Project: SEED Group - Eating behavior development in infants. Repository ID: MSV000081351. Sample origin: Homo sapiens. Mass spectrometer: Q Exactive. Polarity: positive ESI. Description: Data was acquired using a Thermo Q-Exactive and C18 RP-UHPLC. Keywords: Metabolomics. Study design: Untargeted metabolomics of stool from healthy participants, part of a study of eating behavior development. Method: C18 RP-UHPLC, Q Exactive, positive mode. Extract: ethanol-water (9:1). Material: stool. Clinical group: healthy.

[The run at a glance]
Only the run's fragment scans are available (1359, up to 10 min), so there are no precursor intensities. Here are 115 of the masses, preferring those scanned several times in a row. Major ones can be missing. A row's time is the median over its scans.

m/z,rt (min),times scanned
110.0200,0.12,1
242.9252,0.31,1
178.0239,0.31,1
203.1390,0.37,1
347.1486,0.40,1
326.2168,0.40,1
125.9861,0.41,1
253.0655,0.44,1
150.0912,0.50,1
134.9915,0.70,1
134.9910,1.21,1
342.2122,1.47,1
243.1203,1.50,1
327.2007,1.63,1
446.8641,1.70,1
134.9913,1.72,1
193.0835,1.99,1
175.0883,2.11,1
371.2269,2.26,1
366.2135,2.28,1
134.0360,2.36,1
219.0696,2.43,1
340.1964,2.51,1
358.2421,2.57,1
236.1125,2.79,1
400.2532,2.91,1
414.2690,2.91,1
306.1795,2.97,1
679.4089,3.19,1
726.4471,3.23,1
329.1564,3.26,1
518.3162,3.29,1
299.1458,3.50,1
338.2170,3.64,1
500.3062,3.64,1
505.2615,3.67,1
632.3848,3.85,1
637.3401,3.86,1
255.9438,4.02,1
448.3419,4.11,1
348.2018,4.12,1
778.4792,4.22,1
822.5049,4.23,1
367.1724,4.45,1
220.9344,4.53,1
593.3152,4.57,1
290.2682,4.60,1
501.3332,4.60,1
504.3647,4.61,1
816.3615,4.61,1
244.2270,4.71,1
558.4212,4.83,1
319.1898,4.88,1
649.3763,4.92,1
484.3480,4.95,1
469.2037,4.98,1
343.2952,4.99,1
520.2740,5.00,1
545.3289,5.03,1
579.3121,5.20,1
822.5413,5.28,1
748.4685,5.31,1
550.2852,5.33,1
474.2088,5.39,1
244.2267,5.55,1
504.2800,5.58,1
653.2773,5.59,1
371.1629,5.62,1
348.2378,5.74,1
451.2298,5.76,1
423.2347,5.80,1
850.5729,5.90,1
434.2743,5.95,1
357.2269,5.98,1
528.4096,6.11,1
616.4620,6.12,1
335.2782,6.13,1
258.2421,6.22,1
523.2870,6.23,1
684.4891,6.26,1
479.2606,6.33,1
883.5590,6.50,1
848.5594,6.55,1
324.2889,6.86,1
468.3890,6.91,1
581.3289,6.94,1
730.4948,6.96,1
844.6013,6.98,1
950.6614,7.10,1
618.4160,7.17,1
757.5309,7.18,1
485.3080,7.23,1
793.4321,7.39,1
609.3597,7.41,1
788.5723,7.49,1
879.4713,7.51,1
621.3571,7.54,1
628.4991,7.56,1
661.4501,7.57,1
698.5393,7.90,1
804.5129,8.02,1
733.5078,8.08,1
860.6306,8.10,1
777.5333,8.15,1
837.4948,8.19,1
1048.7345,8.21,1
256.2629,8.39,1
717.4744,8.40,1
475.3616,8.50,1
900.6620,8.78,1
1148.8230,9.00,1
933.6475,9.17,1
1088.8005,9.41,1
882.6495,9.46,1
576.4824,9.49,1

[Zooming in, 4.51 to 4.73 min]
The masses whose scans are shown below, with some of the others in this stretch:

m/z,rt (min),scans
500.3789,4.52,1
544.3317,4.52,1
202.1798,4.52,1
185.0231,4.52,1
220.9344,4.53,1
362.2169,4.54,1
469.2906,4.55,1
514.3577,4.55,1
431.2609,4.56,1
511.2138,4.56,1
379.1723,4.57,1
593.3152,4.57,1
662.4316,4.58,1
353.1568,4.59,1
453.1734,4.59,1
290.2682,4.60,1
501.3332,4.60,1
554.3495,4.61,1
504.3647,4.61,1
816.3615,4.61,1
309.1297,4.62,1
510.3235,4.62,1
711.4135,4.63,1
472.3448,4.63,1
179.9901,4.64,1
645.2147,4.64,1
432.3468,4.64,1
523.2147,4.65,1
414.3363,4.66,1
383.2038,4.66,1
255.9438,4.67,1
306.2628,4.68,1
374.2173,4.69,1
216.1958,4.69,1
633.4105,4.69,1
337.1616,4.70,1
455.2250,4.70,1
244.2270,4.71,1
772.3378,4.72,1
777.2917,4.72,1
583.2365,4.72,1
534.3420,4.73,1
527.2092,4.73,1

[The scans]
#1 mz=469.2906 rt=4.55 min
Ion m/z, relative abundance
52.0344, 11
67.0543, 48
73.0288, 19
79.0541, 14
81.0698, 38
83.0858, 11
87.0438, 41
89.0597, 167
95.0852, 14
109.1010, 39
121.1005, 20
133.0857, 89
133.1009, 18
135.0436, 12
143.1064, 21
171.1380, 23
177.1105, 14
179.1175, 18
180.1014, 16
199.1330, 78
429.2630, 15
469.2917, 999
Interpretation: Ion formula probably C27H42NaO5+. Another ion of the same compound would help confirm this.
Assigned peaks: 67.0543 C5H7+; 73.0288 C3H5O2+; 79.0541 C6H7+; 81.0698 C6H9+; 83.0858 C6H11+; 87.0438 C4H7O2+; 95.0852 C7H11+; 109.1010 C8H13+; 121.1005 C9H13+; 135.0436 C8H7O2+; 143.1064 C8H15O2+; 171.1380 C10H19O2+; 199.1330 C11H19O3+; 469.2917 precursor

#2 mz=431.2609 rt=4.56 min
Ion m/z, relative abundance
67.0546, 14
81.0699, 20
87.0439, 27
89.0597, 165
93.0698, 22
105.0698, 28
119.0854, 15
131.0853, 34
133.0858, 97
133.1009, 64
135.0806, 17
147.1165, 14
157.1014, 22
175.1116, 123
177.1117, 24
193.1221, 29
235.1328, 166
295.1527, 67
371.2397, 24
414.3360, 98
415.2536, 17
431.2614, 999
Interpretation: Losses from the precursor: C2H4O2 to 371.2397. Small ions: 157.1014 C12H13+, 147.1165 C11H15+, 135.0806 C9H11O+, 131.0853 C10H11+, 119.0854 C9H11+, 105.0698 C8H9+, 93.0698 C7H9+, 89.0597 C4H9O2+, 87.0439 C4H7O2+, 81.0699 C6H9+, 67.0546 C5H7+.

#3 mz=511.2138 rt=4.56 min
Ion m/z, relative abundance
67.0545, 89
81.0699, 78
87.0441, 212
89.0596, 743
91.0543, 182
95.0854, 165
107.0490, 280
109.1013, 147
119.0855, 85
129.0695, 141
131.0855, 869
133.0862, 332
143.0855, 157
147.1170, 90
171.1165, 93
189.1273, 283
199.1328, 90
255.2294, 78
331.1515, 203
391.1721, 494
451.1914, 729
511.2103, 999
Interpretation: Losses from the precursor: C2H4O2 to 451.1914, C6H12O6 to 331.1515. Small ions: 171.1165 C13H15+, 147.1170 C11H15+, 143.0855 C11H11+, 131.0855 C10H11+, 129.0695 C10H9+, 119.0855 C9H11+, 109.1013 C8H13+, 95.0854 C7H11+, 91.0543 C7H7+, 89.0596 C4H9O2+, 87.0441 C4H7O2+, 81.0699 C6H9+, 67.0545 C5H7+. Tentative formulas, best first: C20H35N2O13+ 0.17; C29H35O6S+ 0.09.

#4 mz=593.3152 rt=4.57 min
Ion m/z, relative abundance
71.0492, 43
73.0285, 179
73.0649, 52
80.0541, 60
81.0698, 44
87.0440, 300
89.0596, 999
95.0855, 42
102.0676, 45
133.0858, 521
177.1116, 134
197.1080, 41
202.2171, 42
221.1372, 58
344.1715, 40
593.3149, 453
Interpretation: Small ions: 89.0596 C4H9O2+, 87.0440 C4H7O2+, 73.0285 C3H5O2+.

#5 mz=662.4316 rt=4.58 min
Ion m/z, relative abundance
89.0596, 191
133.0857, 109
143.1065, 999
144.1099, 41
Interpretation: Likely CCCCCC(=O)OCCOCCOCCOCCOCCOCCOCCOCCOCCOCCOCCOCCO (C30H60O14, [M+NH4]+).
Candidates for C30H60O14 [M+NH4]+, with the chance of each: CCCCCC(=O)OCCOCCOCCOCCOCCOCCOCCOCCOCCOCCOCCOCCO: 74%; something else: 26%
Assigned peaks: 89.0596 C4H9O2+; 143.1065 C8H15O2+

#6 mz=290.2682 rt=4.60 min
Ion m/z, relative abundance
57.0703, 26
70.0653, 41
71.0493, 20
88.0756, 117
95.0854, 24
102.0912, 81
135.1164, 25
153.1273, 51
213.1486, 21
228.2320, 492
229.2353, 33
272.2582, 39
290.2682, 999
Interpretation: Likely 2-[decyl-[2-(2-hydroxyethoxy)ethyl]amino]ethanol, CCCCCCCCCCN(CCO)CCOCCO or a close isomer (C16H35NO3, [M+H]+). Likely class: Organonitrogen compounds.
Assigned peaks: 57.0703 C4H9+; 70.0653 C4H8N+; 71.0493 C4H7O+; 88.0756 C4H10NO+; 95.0854 C7H11+; 102.0912 C5H12NO+ (loss of C11H24O2); 135.1164 C10H15+; 153.1273 C10H17O+; 228.2320 C14H30NO+ (loss of C2H6O2); 272.2582 C16H34NO2+ (loss of H2O); 290.2682 precursor

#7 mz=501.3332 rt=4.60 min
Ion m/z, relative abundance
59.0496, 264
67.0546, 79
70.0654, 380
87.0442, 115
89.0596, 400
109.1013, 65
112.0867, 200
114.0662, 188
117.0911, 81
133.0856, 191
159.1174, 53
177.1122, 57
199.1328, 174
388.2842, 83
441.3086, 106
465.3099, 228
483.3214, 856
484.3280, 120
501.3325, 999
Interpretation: Composition C29H45N2O5+; not identified further.
Assigned peaks: 59.0496 C3H7O+; 67.0546 C5H7+; 70.0654 C4H8N+; 87.0442 C4H7O2+; 109.1013 C8H13+; 117.0911 C6H13O2+; 159.1174 C12H15+; 199.1328 C11H19O3+; 388.2842 C24H38NO3+ (loss of C5H7NO2); 441.3086 C27H41N2O3+ (loss of C2H4O2); 465.3099 C29H41N2O3+ (loss of 2 H2O); 483.3214 C29H43N2O4+ (loss of H2O); 484.3280 C29H44N2O4+•; 501.3325 precursor

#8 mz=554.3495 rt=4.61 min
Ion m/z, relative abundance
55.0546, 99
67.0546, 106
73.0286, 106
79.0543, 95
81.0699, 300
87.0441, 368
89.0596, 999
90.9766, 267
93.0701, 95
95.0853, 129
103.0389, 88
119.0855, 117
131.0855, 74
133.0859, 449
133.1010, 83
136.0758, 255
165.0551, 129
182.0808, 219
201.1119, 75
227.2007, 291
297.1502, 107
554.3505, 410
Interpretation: Ion formula probably C33H48NO6+. This scan alone may not settle the call.
Assigned peaks: 55.0546 C4H7+; 67.0546 C5H7+; 73.0286 C3H5O2+; 79.0543 C6H7+; 81.0699 C6H9+; 87.0441 C4H7O2+; 93.0701 C7H9+; 95.0853 C7H11+; 103.0389 C4H7O3+; 119.0855 C9H11+; 131.0855 C10H11+; 136.0758 C8H10NO+; 165.0551 C9H9O3+; 182.0808 C9H12NO3+; 201.1119 C10H17O4+; 227.2007 C14H27O2+; 554.3505 precursor

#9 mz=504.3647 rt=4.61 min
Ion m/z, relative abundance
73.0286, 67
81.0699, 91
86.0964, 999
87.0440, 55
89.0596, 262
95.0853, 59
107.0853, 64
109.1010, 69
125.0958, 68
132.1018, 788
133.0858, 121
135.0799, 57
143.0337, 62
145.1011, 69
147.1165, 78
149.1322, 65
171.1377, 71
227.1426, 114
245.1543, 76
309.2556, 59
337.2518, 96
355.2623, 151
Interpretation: Small ions: 149.1322 C11H17+, 147.1165 C11H15+, 145.1011 C11H13+, 109.1010 C8H13+, 107.0853 C8H11+, 95.0853 C7H11+, 89.0596 C4H9O2+, 87.0440 C4H7O2+, 86.0964 C5H12N+, 81.0699 C6H9+, 73.0286 C3H5O2+. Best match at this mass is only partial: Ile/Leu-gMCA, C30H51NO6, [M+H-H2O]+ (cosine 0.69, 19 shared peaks).

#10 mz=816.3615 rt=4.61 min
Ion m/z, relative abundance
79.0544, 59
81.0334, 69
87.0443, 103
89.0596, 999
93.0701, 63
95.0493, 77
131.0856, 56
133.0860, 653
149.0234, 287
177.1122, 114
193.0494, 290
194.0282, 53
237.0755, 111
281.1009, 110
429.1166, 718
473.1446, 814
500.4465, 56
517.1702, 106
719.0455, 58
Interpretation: Ion formula probably C38H58NO18+. This scan alone may not settle the call.
Assigned peaks: 79.0544 C6H7+; 81.0334 C5H5O+; 87.0443 C4H7O2+; 89.0596 C4H9O2+; 93.0701 C7H9+; 95.0493 C6H7O+; 131.0856 C10H11+; 149.0234 C8H5O3+; 177.1122 C8H17O4+; 193.0494 C10H9O4+; 194.0282 C5H8NO7+; 237.0755 C12H13O5+; 281.1009 C14H17O6+; 429.1166 C22H21O9+

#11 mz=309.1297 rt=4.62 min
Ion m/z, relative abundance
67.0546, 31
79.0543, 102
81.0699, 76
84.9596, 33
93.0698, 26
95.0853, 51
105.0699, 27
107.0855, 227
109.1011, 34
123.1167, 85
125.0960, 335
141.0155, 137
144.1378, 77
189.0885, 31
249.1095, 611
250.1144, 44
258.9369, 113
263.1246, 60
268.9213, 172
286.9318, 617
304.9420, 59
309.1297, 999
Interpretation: Ion C14H22NaO6+, likely [M+Na]+ of C14H22O6; structure open. This scan alone may not settle the call.
Assigned peaks: 67.0546 C5H7+; 79.0543 C6H7+; 81.0699 C6H9+; 93.0698 C7H9+; 95.0853 C7H11+; 105.0699 C8H9+; 107.0855 C8H11+; 109.1011 C8H13+; 123.1167 C9H15+ (loss of C5H7NaO6); 125.0960 C8H13O+ (loss of C6H9NaO5); 141.0155 C4H6NaO4+ (loss of C10H16O2); 189.0885 C10H14NaO2+ (loss of C4H8O4); 249.1095 C12H18NaO4+ (loss of C2H4O2); 263.1246 C13H20NaO4+ (loss of CH2O2); 309.1297 precursor

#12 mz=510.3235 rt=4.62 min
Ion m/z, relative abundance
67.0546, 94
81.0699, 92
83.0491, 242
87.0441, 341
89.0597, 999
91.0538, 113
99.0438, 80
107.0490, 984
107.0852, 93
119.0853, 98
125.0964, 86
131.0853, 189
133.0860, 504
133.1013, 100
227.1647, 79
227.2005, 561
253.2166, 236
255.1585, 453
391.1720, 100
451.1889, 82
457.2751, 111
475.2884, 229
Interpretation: Losses from the precursor: H2O + NH3 to 475.2884. Small ions: 131.0853 C10H11+, 125.0964 C8H13O+, 119.0853 C9H11+, 107.0852 C8H11+, 91.0538 C7H7+, 89.0597 C4H9O2+, 87.0441 C4H7O2+, 81.0699 C6H9+, 67.0546 C5H7+.

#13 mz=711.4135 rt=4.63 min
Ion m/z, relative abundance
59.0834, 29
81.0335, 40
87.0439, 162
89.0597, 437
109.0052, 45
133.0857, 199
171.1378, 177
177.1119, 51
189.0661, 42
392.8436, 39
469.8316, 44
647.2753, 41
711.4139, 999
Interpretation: Ion C32H64NaO15+, likely [M+Na]+ of C32H64O15; structure open. Another ion of the same compound would help confirm this.
Assigned peaks: 81.0335 C5H5O+; 87.0439 C4H7O2+; 89.0597 C4H9O2+; 171.1378 C10H19O2+; 177.1119 C8H17O4+; 711.4139 precursor

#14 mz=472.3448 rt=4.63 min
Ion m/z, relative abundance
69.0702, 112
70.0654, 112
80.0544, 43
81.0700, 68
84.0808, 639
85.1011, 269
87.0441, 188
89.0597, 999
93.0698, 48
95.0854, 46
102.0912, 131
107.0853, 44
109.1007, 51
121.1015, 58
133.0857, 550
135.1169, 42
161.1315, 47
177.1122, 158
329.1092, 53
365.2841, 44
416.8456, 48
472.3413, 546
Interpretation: Composition C29H46NO4+; not identified further. This scan alone may not settle the call.
Assigned peaks: 69.0702 C5H9+; 70.0654 C4H8N+; 81.0700 C6H9+; 84.0808 C5H10N+; 85.1011 C6H13+; 87.0441 C4H7O2+; 93.0698 C7H9+; 95.0854 C7H11+; 102.0912 C5H12NO+; 107.0853 C8H11+; 109.1007 C8H13+; 121.1015 C9H13+; 135.1169 C10H15+; 161.1315 C12H17+; 365.2841 C26H37O+ (loss of C3H9NO3); 472.3413 precursor

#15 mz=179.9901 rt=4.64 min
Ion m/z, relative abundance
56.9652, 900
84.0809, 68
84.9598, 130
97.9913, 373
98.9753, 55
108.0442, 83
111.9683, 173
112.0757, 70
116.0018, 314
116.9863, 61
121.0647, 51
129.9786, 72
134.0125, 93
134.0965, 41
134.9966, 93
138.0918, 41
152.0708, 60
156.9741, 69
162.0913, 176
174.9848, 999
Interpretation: Likely calcium adduct ion: CaC5H6N3S+.

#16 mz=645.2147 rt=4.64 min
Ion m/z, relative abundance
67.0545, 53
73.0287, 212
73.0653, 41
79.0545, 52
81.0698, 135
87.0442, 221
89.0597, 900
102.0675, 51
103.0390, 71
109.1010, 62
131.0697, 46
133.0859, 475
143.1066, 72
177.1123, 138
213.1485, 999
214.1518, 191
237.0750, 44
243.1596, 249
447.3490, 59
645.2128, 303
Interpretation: Small ions: 109.1010 C8H13+, 103.0390 C4H7O3+, 89.0597 C4H9O2+, 87.0442 C4H7O2+, 81.0698 C6H9+, 79.0545 C6H7+, 73.0287 C3H5O2+, 67.0545 C5H7+. Tentative formulas, best first: C32H37O14+ 0.24; C30H38NaO14+ 0.13.

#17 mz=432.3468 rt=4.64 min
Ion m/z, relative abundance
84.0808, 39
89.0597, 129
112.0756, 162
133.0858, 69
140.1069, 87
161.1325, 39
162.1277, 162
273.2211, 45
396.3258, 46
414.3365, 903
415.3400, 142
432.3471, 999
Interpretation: Tentatively CC1CNC2C(C)C3C(CC4C5CCC6CC(O)CCC6(C)C5CCC43C)OC2(O)C1 or a related isomer (C27H45NO3, [M+H]+).
Candidates for C27H45NO3 [M+H]+, with the chance of each: CC1CNC2C(C)C3C(CC4C5CCC6CC(O)CCC6(C)C5CCC43C)OC2(O)C1: 35%; CC1CNC2(CC1O)OC1CC3C4CCC5CC(O)CCC5(C)C4CCC3(C)C1C2C: 6%; Peimine, CC1CCC2N(C1)CC1C3CC4C(CC(O)C5CC(O)CCC54C)C3CCC1C2(C)O: 3%; something else: 56%
Assigned peaks: 84.0808 C5H10N+; 112.0756 C6H10NO+; 140.1069 C8H14NO+; 161.1325 C12H17+; 162.1277 C11H16N+; 273.2211 C19H29O+ (loss of C8H17NO2); 396.3258 C27H42NO+ (loss of 2 H2O); 414.3365 C27H44NO2+ (loss of H2O); 432.3471 precursor

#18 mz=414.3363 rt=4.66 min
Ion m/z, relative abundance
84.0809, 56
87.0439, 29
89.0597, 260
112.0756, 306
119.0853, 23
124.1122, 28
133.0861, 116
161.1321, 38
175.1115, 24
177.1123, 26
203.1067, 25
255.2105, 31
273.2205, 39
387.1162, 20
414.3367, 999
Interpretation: Appears at about the same time as scan 17, and together they fit one molecule, C27H45NO3, as [M+H]+ there and [M+H-H2O]+ here. That would make the ion C27H44NO2+.
Assigned peaks: 84.0809 C5H10N+; 87.0439 C4H7O2+; 112.0756 C6H10NO+; 119.0853 C9H11+; 124.1122 C8H14N+; 161.1321 C12H17+; 175.1115 C12H15O+; 203.1067 C13H15O2+; 255.2105 C19H27+ (loss of C8H17NO2); 273.2205 C19H29O+ (loss of C8H15NO); 414.3367 precursor

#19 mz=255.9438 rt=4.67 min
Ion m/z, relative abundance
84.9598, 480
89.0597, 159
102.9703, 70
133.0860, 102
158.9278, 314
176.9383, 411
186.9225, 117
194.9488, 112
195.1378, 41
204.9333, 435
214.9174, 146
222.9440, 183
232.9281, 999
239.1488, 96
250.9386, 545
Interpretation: Likely inorganic or metal-containing ion.

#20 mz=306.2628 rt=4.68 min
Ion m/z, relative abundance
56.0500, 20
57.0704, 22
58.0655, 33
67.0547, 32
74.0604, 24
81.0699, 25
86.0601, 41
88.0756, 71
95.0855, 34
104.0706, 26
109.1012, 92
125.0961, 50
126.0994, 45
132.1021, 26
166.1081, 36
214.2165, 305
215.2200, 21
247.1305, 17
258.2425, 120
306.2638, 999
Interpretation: Ion formula probably C16H36NO4+. This scan alone may not settle the call.
Candidates for C16H35NO4 [M+H]+, with the chance of each: 3-[decyl(2,3-dihydroxypropyl)amino]propane-1,2-diol, CCCCCCCCCCN(CC(O)CO)CC(O)CO: 6%; CCCCCCCCCC[N+]([O-])(CCO)CCOCCO (in silico): 4%; something else: 90%
Assigned peaks: 56.0500 C3H6N+; 57.0704 C4H9+; 58.0655 C3H8N+; 67.0547 C5H7+; 74.0604 C3H8NO+; 81.0699 C6H9+; 86.0601 C4H8NO+; 88.0756 C4H10NO+; 95.0855 C7H11+; 104.0706 C4H10NO2+; 109.1012 C8H13+; 125.0961 C8H13O+; 132.1021 C6H14NO2+ (loss of C10H22O2); 166.1081 C6H16NO4+ (loss of C10H20); 214.2165 C13H28NO+ (loss of C3H8O3); 258.2425 C15H32NO2+ (loss of CH4O2); 306.2638 precursor

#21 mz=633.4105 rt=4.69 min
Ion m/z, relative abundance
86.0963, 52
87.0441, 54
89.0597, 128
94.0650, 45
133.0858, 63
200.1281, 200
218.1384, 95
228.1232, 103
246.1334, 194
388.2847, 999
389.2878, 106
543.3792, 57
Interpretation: Small ions: 89.0597 C4H9O2+, 87.0441 C4H7O2+, 86.0963 C5H12N+. Tentative formulas, best first: C35H57N2O8+ 0.09.

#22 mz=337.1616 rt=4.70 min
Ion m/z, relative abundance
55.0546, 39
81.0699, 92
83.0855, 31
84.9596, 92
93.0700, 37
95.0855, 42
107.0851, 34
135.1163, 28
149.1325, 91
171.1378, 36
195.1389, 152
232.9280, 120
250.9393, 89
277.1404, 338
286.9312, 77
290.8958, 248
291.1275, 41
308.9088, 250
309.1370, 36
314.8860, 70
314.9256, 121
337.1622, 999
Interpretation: Ion C16H26NaO6+, likely [M+Na]+ of C16H26O6; structure open.

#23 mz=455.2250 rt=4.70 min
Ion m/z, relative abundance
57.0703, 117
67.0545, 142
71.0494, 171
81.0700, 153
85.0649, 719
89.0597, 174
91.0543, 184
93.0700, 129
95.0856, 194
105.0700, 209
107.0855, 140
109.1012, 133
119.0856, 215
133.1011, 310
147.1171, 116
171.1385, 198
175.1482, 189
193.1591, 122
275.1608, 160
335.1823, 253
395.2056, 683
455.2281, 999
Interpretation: Ion C21H36NaO9+, likely [M+Na]+ of C21H36O9; structure open.
Assigned peaks: 57.0703 C4H9+; 67.0545 C5H7+; 71.0494 C4H7O+; 81.0700 C6H9+; 85.0649 C5H9O+; 89.0597 C4H9O2+; 91.0543 C7H7+; 93.0700 C7H9+; 95.0856 C7H11+; 105.0700 C8H9+; 107.0855 C8H11+; 109.1012 C8H13+; 119.0856 C9H11+; 147.1171 C11H15+; 171.1385 C10H19O2+; 175.1482 C13H19+; 193.1591 C13H21O+; 275.1608 C15H24NaO3+ (loss of C6H12O6); 335.1823 C17H28NaO5+ (loss of C4H8O4); 455.2281 precursor

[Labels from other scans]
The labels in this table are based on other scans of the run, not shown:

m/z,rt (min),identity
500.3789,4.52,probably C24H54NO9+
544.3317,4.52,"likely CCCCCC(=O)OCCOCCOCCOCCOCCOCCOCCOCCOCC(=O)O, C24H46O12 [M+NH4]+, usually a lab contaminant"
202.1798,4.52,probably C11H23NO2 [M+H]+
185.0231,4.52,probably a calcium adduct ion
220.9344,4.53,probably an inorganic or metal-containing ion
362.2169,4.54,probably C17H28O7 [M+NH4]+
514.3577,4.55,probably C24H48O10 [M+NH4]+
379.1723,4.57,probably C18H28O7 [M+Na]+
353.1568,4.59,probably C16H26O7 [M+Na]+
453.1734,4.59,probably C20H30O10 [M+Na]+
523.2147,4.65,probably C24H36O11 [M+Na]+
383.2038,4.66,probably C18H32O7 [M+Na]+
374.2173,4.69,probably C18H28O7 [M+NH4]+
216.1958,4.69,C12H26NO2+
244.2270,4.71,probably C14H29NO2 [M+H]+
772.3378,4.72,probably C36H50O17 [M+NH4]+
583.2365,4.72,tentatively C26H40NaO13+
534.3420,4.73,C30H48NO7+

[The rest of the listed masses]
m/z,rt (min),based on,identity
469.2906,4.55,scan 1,tentatively C27H42NaO5+
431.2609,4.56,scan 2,no label
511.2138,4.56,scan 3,no label
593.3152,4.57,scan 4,no label
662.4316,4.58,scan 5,"likely CCCCCC(=O)OCCOCCOCCOCCOCCOCCOCCOCCOCCOCCOCCOCCO, C30H60O14 [M+NH4]+, usually a lab contaminant"
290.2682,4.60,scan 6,"likely 2-[decyl-[2-(2-hydroxyethoxy)ethyl]amino]ethanol or an isomer, C16H35NO3 [M+H]+, usually a lab contaminant"
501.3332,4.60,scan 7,C29H45N2O5+
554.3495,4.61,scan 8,tentatively C33H48NO6+
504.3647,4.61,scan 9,no label
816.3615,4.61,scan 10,tentatively C38H58NO18+
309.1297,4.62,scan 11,probably C14H22O6 [M+Na]+
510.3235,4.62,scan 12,no label
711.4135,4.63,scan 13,probably C32H64O15 [M+Na]+
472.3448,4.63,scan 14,probably C29H46NO4+
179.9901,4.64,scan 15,probably a calcium adduct ion
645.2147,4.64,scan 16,no label
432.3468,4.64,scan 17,"tentatively CC1CNC2C(C)C3C(CC4C5CCC6CC(O)CCC6(C)C5CCC43C)OC2(O)C1 or an isomer, C27H45NO3 [M+H]+"
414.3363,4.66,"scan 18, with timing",probably [M+H-H2O]+ of the molecule that gives 432.3468 (C27H45NO3)
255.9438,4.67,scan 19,probably an inorganic or metal-containing ion
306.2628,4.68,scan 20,tentatively C16H36NO4+
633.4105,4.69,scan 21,no label
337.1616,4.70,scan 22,probably C16H26O6 [M+Na]+
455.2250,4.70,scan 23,probably C21H36O9 [M+Na]+
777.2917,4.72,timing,probably [M+Na]+ of the molecule that gives 772.3378 (C36H50O17)
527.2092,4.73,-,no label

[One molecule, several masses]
- At 4.64 min, 2 masses probably come from one molecule, tentatively CC1CNC2C(C)C3C(CC4C5CCC6CC(O)CCC6(C)C5CCC43C)OC2(O)C1 or an isomer (C27H45NO3): 432.3468 [M+H]+ and 414.3363 [M+H-H2O]+.
- At 4.72 min, 2 masses probably come from one molecule, C36H50O17: 772.3378 [M+NH4]+ and 777.2917 [M+Na]+.